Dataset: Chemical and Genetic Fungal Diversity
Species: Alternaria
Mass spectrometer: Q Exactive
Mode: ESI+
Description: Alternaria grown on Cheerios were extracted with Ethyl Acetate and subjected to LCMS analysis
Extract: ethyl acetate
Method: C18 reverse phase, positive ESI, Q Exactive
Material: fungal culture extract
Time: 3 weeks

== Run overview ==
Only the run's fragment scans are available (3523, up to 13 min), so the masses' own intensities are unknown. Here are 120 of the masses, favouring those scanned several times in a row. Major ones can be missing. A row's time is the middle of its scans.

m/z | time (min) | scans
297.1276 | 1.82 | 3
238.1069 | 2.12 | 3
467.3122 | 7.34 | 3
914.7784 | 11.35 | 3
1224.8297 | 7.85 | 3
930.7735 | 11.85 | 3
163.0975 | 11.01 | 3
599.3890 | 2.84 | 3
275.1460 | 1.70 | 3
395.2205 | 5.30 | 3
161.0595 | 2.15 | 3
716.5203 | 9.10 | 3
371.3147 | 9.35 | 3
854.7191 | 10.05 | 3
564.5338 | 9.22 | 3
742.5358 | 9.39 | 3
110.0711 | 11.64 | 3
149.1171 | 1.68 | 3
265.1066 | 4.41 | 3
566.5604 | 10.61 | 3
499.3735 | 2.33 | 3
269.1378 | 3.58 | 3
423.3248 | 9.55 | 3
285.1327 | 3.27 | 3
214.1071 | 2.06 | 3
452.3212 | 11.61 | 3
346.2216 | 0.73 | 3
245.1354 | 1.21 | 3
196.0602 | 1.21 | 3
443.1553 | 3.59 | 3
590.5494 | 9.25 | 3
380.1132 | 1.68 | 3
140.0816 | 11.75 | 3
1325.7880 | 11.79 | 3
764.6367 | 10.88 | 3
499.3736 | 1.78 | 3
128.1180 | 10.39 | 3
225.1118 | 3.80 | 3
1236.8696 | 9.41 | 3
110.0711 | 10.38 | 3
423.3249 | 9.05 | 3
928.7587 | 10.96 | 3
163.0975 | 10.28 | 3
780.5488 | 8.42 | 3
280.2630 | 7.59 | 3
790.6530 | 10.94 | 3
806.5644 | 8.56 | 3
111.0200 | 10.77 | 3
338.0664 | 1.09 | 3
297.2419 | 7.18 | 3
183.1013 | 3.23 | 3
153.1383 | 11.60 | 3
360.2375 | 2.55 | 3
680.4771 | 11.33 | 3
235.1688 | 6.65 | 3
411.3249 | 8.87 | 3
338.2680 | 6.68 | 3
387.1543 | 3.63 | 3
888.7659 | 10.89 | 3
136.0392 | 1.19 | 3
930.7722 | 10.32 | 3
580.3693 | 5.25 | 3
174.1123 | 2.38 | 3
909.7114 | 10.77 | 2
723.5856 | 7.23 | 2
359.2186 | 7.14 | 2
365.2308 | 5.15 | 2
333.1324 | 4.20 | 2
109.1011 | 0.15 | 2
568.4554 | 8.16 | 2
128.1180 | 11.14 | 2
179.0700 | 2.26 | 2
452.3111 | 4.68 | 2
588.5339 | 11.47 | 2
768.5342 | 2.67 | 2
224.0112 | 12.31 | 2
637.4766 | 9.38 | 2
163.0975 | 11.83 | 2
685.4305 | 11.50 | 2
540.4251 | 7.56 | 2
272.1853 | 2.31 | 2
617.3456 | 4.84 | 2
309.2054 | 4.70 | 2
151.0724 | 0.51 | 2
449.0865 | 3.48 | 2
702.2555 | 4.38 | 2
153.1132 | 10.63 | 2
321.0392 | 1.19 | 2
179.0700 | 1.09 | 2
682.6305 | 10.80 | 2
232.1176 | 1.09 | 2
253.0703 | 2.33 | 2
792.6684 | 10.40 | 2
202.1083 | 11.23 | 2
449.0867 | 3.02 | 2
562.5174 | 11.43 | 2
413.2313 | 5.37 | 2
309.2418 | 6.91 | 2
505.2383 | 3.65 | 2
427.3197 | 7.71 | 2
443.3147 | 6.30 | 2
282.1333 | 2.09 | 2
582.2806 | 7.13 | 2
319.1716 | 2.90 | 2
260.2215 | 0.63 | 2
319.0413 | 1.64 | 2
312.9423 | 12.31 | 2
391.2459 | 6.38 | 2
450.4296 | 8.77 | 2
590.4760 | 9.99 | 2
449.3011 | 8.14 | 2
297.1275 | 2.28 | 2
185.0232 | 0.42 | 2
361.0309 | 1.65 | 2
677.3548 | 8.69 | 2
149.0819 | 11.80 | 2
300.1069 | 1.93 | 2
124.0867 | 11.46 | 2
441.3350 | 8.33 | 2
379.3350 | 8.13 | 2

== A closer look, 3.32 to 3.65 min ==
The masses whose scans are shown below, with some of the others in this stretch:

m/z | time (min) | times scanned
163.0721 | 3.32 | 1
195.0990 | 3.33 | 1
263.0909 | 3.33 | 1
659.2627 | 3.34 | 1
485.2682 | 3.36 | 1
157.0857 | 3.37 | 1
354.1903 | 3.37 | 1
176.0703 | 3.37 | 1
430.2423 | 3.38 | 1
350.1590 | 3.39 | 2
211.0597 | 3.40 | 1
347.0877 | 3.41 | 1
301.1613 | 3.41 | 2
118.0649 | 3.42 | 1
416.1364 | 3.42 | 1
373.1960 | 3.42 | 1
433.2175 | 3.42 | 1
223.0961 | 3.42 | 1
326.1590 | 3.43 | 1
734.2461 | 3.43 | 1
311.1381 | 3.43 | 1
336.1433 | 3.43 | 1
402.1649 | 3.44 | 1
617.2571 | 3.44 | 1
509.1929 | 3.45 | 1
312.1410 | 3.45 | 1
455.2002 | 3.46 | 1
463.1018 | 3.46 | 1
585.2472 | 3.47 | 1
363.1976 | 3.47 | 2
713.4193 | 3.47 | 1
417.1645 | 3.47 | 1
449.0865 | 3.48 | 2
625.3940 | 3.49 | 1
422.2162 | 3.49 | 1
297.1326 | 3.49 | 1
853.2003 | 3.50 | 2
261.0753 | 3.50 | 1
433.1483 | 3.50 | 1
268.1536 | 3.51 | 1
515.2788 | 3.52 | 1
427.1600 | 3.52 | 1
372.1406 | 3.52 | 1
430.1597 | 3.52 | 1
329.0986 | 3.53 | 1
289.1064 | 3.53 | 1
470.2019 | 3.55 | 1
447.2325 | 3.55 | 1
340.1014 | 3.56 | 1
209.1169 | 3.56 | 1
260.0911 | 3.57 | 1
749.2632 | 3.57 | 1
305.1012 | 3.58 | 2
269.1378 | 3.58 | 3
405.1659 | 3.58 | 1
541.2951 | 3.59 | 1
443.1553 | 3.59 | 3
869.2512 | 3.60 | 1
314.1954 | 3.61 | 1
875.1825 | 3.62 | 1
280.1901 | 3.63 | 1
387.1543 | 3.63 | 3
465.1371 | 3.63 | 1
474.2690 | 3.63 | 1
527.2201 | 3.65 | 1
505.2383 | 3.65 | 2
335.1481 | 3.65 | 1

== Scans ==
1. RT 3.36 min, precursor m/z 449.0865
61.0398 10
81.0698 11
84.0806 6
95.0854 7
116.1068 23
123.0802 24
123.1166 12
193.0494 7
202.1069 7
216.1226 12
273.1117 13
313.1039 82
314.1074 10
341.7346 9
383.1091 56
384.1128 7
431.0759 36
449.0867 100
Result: Precursor loses H2O to 431.0759. Ion C19H22NaO9S+, likely [M+Na]+ of C19H22O9S; structure open. Another ion of the same compound would help confirm this. Confidence 0.71.

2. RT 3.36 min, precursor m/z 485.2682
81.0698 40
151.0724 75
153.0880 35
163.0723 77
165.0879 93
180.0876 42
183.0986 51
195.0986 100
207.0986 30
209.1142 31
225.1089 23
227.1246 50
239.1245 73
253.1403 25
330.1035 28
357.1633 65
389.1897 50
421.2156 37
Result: Fragments with one fitting formula: 81.0698 C6H9+. Formula: undetermined. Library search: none.

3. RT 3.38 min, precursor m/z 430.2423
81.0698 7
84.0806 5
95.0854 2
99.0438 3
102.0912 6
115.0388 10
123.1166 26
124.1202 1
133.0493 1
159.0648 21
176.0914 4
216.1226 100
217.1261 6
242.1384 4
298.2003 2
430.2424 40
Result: Assigned product ions: 216.1226 C10H18NO4+, 159.0648 C7H11O4+, 123.1166 C9H15+. Likely COC(=O)CCC(=O)OCCN1C(C)(C)CC(OC(=O)CCC(=O)OC)CC1(C)C (C21H35NO8, [M+H]+). Confidence 0.78. Class: Carboxylic acids and derivatives.
Structure candidates for C21H35NO8 [M+H]+, most likely first: COC(=O)CCC(=O)OCCN1C(C)(C)CC(OC(=O)CCC(=O)OC)CC1(C)C, p=0.78 | other, p=0.22

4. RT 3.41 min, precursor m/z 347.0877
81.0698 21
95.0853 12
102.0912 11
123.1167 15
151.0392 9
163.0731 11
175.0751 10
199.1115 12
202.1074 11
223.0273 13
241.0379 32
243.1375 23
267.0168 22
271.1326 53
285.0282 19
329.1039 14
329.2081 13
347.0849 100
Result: Fragments with one fitting formula: 123.1167 C9H15+, 102.0912 C5H12NO+, 95.0853 C7H11+, 81.0698 C6H9+. Formula: undetermined. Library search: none.

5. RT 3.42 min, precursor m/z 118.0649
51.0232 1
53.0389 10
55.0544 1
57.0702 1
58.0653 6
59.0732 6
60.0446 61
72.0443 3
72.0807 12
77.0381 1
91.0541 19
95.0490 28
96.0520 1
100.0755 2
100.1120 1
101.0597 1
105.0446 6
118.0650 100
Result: Precursor loses HCN to 91.0541. Tentative composition C8H8N+.

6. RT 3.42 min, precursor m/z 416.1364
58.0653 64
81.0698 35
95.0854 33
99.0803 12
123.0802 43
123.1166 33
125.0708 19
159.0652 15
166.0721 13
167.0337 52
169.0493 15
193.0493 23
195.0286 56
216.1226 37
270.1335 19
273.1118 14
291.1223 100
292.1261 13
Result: Tentative composition C18H26NO8S+. Confidence 0.90.

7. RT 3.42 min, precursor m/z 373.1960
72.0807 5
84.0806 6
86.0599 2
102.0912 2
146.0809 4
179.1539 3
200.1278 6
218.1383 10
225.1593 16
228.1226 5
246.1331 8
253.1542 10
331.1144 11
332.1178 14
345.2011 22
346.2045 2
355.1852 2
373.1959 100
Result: Precursor loses H2O to 355.1852, CO to 345.2011. Ion C17H29N2O7+, likely [M+H]+ of C17H28N2O7; structure open. Confidence 0.82.

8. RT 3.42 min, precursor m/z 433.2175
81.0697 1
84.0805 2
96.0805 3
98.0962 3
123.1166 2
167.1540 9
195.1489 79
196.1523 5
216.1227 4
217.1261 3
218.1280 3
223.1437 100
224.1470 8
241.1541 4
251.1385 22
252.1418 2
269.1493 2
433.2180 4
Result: Fragments with one fitting formula: 167.1540 C10H19N2+. Candidate ion formulas, none certain: C20H37N2O4S2+, score 0.14. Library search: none.

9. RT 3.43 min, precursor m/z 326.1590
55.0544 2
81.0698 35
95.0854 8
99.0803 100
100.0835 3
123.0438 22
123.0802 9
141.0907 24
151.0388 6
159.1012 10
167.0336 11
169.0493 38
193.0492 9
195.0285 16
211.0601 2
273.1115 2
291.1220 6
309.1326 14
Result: Precursor loses NH3 to 309.1326. [M+NH4]+ of C16H20O6; best candidate, uncertain: 11-Hydroxycurvularin, CC1CCCC(O)CC(=O)c2c(O)cc(O)cc2CC(=O)O1. Confidence 0.51.
Structure candidates for C16H20O6 [M+NH4]+, most likely first: 11-Hydroxycurvularin, CC1CCCC(O)CC(=O)c2c(O)cc(O)cc2CC(=O)O1, p=0.51 | Sumalactone A, CC(O)CC1CCCC(=O)c2c(O)cc(O)cc2CC(=O)O1, p=0.04 | Curvulone C, CC1CCCC(CC(=O)c2c(O)cc(O)cc2CC(=O)O)O1, p=0.03 | other, p=0.42

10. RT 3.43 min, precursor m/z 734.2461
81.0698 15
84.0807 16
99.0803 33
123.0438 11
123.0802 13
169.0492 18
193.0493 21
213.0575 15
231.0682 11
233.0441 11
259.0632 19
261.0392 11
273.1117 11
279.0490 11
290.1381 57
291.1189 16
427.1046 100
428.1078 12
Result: Fragments with one fitting formula: 169.0492 C8H9O4+, 123.0802 C8H11O+, 99.0803 C6H11O+, 84.0807 C5H10N+, 81.0698 C6H9+. Candidate ion formulas, none certain: C35H44NO14S+, score 0.11. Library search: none.

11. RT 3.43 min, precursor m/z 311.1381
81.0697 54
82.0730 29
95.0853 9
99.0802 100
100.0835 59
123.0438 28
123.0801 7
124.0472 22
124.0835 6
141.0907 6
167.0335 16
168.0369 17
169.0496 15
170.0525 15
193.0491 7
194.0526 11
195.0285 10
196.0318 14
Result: Assigned ions: 141.0907 C8H13O2+, 123.0801 C8H11O+, 123.0438 C7H7O2+, 99.0802 C6H11O+, 95.0853 C7H11+, 81.0697 C6H9+. Ion C18H19N2O3+, likely [M+H]+ of C18H18N2O3; structure open.

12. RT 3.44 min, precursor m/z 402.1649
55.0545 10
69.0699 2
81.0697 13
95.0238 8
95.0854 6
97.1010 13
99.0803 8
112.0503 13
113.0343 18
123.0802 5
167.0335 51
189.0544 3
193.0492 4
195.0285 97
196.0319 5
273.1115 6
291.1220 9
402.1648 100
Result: Tentative composition C20H24N3O6+. Another ion of the same compound would help confirm this. Confidence 0.61.

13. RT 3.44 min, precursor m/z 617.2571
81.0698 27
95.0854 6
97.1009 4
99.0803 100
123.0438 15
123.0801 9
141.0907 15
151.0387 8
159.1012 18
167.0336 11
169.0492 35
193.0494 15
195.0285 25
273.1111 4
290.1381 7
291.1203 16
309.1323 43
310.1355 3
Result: Comes out with scan 9, and together they fit one molecule, C16H20O6, as [M+NH4]+ there and [2M+H]+ here. So this ion is probably C32H41O12+.

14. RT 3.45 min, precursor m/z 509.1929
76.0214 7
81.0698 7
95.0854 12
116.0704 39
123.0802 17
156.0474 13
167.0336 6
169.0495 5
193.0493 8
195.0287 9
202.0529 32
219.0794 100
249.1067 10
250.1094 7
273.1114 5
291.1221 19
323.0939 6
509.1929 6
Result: Fragments with one fitting formula: 169.0495 C8H9O4+, 123.0802 C8H11O+, 116.0704 C5H10NO2+, 95.0854 C7H11+, 81.0698 C6H9+. Formula: undetermined. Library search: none.

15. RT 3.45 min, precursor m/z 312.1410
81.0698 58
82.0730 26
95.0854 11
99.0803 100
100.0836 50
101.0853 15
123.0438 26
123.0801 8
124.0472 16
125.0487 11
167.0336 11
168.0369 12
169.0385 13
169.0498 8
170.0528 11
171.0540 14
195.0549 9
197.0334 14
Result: Tentative composition C18H19N2O3+. The selected precursor is its M+1 isotope peak. Confidence 0.59.

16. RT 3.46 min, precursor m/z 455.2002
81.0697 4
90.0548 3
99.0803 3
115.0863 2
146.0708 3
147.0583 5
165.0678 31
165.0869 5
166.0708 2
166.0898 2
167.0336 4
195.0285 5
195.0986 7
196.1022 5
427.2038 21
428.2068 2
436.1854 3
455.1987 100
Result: Fragments with one fitting formula: 146.0708 C8H8N3+, 115.0863 C5H11N2O+, 99.0803 C6H11O+, 90.0548 C3H8NO2+, 81.0697 C6H9+. Formula: undetermined. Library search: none.

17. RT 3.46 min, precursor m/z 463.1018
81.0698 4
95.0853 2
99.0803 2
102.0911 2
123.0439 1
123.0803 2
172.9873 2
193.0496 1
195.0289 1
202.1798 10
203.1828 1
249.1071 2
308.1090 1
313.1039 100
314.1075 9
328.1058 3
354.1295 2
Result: Ion C20H24NaO9S+, likely [M+Na]+ of C20H24O9S; structure open. Confidence 0.98.

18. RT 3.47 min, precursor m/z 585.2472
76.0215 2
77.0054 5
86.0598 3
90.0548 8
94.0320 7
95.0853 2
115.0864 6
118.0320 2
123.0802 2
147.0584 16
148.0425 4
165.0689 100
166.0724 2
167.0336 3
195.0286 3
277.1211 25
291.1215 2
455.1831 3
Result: Fragments with one fitting formula: 115.0864 C5H11N2O+, 90.0548 C3H8NO2+. Formula: undetermined. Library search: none.

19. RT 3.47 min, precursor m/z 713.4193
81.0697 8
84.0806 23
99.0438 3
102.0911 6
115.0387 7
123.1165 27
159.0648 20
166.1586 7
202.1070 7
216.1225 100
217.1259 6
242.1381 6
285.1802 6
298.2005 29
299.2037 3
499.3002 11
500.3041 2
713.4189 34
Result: Assigned product ions: 499.3002 C25H43N2O8+, 298.2005 C16H28NO4+, 216.1225 C10H18NO4+, 159.0648 C7H11O4+, 123.1165 C9H15+, 84.0806 C5H10N+. Tentative composition C36H61N2O12+. Confidence 0.67.

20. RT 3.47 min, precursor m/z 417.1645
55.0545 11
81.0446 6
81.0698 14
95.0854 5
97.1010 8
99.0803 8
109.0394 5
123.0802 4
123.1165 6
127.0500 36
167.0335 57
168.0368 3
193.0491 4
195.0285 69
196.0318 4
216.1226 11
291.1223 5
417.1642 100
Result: Ion C21H25N2O7+, likely [M+H]+ of C21H24N2O7; structure open. Confidence 0.97.

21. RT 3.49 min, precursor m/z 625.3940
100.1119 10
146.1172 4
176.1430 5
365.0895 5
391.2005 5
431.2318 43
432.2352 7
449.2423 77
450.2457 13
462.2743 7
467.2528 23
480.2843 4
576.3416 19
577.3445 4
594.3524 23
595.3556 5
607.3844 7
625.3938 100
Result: Precursor loses CH5N to 594.3524. Ion C35H53N4O6+, likely [M+H]+ of C35H52N4O6; structure open. Confidence 0.83.
Structure candidates for C35H52N4O6 [M+H]+, most likely first: Citrinadin A, CNC12CN3C(C)CC(OC(=O)C(C(C)C)N(C)C)CC3CC1(O)C(C)(C)C1(C2)C(=O)Nc2c(C(=O)C3OC3(C)C)cccc21, p=0.43 | CCC(C)C(NC)C(=O)OC1CC(C)N2CC3(NC)CC4(C(=O)Nc5c(C(=O)C6OC6(C)C)cccc54)C(C)(C)C3(O)CC2C1 (in silico), p=0.03 | other, p=0.54

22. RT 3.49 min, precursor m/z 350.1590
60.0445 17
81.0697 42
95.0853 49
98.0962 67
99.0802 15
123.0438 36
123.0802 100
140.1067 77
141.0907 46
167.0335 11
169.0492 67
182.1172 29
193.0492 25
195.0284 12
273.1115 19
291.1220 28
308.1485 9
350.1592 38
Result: Assigned ions: 169.0492 C8H9O4+, 140.1067 C8H14NO+, 123.0802 C8H11O+, 98.0962 C6H12N+. Composition C18H24NO6+; not identified further. Confidence 0.99.

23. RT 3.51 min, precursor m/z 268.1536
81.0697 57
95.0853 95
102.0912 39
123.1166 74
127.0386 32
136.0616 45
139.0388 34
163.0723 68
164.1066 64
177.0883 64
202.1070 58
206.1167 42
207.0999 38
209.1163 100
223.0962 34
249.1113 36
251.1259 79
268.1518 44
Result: Precursor loses C2H7N to 223.0962. Tentative composition C14H22NO4+. Confidence 0.70.

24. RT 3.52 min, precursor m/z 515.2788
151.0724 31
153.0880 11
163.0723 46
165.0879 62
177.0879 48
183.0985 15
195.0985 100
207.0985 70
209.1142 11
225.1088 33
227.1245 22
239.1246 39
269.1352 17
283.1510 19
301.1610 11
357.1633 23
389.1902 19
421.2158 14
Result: Formula: undetermined. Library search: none.

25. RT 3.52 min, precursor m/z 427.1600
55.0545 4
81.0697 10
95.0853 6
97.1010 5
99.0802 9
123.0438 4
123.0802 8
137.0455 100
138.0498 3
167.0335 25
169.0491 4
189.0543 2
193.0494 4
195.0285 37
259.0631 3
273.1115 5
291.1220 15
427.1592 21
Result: Candidate ion formulas, none certain: C21H23N4O6+, score 0.61; C21H31O5S2+, score 0.12. If right, neutral C21H22N4O6, [M+H]+. If C21H23N4O6+: assigned ions: 291.1220 C16H19O5+, 195.0285 C9H7O5+, 167.0335 C8H7O4+, 137.0455 C5H5N4O+, 99.0802 C6H11O+, 81.0697 C6H9+. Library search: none.

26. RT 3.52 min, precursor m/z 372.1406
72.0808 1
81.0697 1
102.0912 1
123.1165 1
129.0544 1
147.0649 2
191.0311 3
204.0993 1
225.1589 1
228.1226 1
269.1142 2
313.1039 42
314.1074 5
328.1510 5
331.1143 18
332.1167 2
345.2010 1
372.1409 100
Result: Assigned ions: 331.1143 C16H20NaO6+, 328.1510 C17H23NNaO4+, 313.1039 C16H18NaO5+, 191.0311 C8H8NaO4+. Ion C18H23NNaO6+, likely [M+Na]+ of C18H23NO6; structure open. Confidence 0.97.

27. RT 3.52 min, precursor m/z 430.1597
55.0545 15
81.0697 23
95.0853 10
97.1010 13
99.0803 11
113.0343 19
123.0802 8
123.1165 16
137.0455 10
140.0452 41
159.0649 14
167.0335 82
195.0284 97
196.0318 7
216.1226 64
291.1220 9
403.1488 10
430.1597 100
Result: Precursor loses HCN to 403.1488. Fragments with one fitting formula: 140.0452 C5H6N3O2+, 123.1165 C9H15+, 113.0343 C4H5N2O2+, 81.0697 C6H9+, 55.0545 C4H7+. Candidate ion formulas, none certain: C21H24N3O7+, score 0.80. If right, neutral C21H23N3O7, [M+H]+. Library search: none.

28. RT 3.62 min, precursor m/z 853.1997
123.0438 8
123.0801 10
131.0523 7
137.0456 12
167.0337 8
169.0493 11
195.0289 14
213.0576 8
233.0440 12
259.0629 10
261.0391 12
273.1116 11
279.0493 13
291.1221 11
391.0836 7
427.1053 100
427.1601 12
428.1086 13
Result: This mass peaks at the same time as that of scan 1, and the two masses fit one molecule, C19H22O9S, as [M+Na]+ there and [2M+H]+ here. The ion is then C38H45O18S2+.

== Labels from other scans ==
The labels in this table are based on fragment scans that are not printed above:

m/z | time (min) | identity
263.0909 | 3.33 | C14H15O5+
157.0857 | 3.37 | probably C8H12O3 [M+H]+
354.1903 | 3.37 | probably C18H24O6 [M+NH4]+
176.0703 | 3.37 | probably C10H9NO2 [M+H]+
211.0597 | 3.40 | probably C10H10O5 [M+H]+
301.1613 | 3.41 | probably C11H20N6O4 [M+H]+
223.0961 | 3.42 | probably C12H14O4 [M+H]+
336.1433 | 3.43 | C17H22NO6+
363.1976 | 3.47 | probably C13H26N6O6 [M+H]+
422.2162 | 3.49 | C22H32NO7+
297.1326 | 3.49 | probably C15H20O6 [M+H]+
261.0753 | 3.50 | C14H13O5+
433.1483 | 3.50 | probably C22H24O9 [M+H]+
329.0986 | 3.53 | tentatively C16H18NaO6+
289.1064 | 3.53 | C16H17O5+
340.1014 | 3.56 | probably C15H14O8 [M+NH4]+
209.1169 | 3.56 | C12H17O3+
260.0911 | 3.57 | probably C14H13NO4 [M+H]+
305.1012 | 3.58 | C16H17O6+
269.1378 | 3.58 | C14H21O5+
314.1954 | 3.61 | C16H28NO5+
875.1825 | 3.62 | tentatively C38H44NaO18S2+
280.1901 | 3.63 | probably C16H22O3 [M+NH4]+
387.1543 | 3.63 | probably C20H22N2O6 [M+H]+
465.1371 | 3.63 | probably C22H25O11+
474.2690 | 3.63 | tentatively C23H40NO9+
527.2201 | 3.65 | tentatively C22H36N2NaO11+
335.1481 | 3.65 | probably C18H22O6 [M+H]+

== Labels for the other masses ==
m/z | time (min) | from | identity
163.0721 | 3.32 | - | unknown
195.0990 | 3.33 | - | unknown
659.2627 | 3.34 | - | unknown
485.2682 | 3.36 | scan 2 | unknown
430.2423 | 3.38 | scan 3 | likely COC(=O)CCC(=O)OCCN1C(C)(C)CC(OC(=O)CCC(=O)OC)CC1(C)C, C21H35NO8 [M+H]+, usually a lab contaminant
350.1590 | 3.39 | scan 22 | C18H24NO6+
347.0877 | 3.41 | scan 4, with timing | probably [M+K]+ of the molecule that gives 326.1590 (tentatively 11-Hydroxycurvularin)
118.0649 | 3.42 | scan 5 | tentatively C8H8N+
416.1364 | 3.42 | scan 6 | tentatively C18H26NO8S+
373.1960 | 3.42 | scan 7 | probably C17H28N2O7 [M+H]+
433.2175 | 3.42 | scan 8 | unknown
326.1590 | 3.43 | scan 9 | tentatively 11-Hydroxycurvularin, C16H20O6 [M+NH4]+
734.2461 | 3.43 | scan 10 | unknown
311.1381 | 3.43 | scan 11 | probably C18H18N2O3 [M+H]+
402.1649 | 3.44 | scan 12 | tentatively C20H24N3O6+
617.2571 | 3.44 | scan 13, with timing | probably [2M+H]+ of the molecule that gives 326.1590 (tentatively 11-Hydroxycurvularin)
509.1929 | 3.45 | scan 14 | unknown
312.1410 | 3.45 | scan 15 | perhaps an isotope peak of C18H19N2O3+
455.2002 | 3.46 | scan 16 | unknown
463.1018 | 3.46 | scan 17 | probably C20H24O9S [M+Na]+
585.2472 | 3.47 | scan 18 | unknown
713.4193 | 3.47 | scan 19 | tentatively C36H61N2O12+
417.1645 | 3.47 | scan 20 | probably C21H24N2O7 [M+H]+
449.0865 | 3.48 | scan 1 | probably C19H22O9S [M+Na]+
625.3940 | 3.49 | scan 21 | probably C35H52N4O6 [M+H]+
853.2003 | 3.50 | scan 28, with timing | probably [2M+H]+ of the molecule that gives 449.0865 (C19H22O9S)
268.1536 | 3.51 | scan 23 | tentatively C14H22NO4+
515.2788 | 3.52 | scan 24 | unknown
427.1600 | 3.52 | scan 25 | unknown
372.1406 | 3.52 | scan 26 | probably C18H23NO6 [M+Na]+
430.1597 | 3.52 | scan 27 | unknown
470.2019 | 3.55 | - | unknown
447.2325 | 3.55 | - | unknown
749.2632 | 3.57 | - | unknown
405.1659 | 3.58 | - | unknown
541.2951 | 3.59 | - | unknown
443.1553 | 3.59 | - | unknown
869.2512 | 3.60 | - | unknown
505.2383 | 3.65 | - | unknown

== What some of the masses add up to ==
- At 3.43 min, 3 masses probably come from one molecule, tentatively 11-Hydroxycurvularin (C16H20O6): 326.1590 [M+NH4]+, 347.0877 [M+K]+ and 617.2571 [2M+H]+.
- At 3.48 min, 2 masses probably come from one molecule, C19H22O9S: 449.0865 [M+Na]+ and 853.2003 [2M+H]+.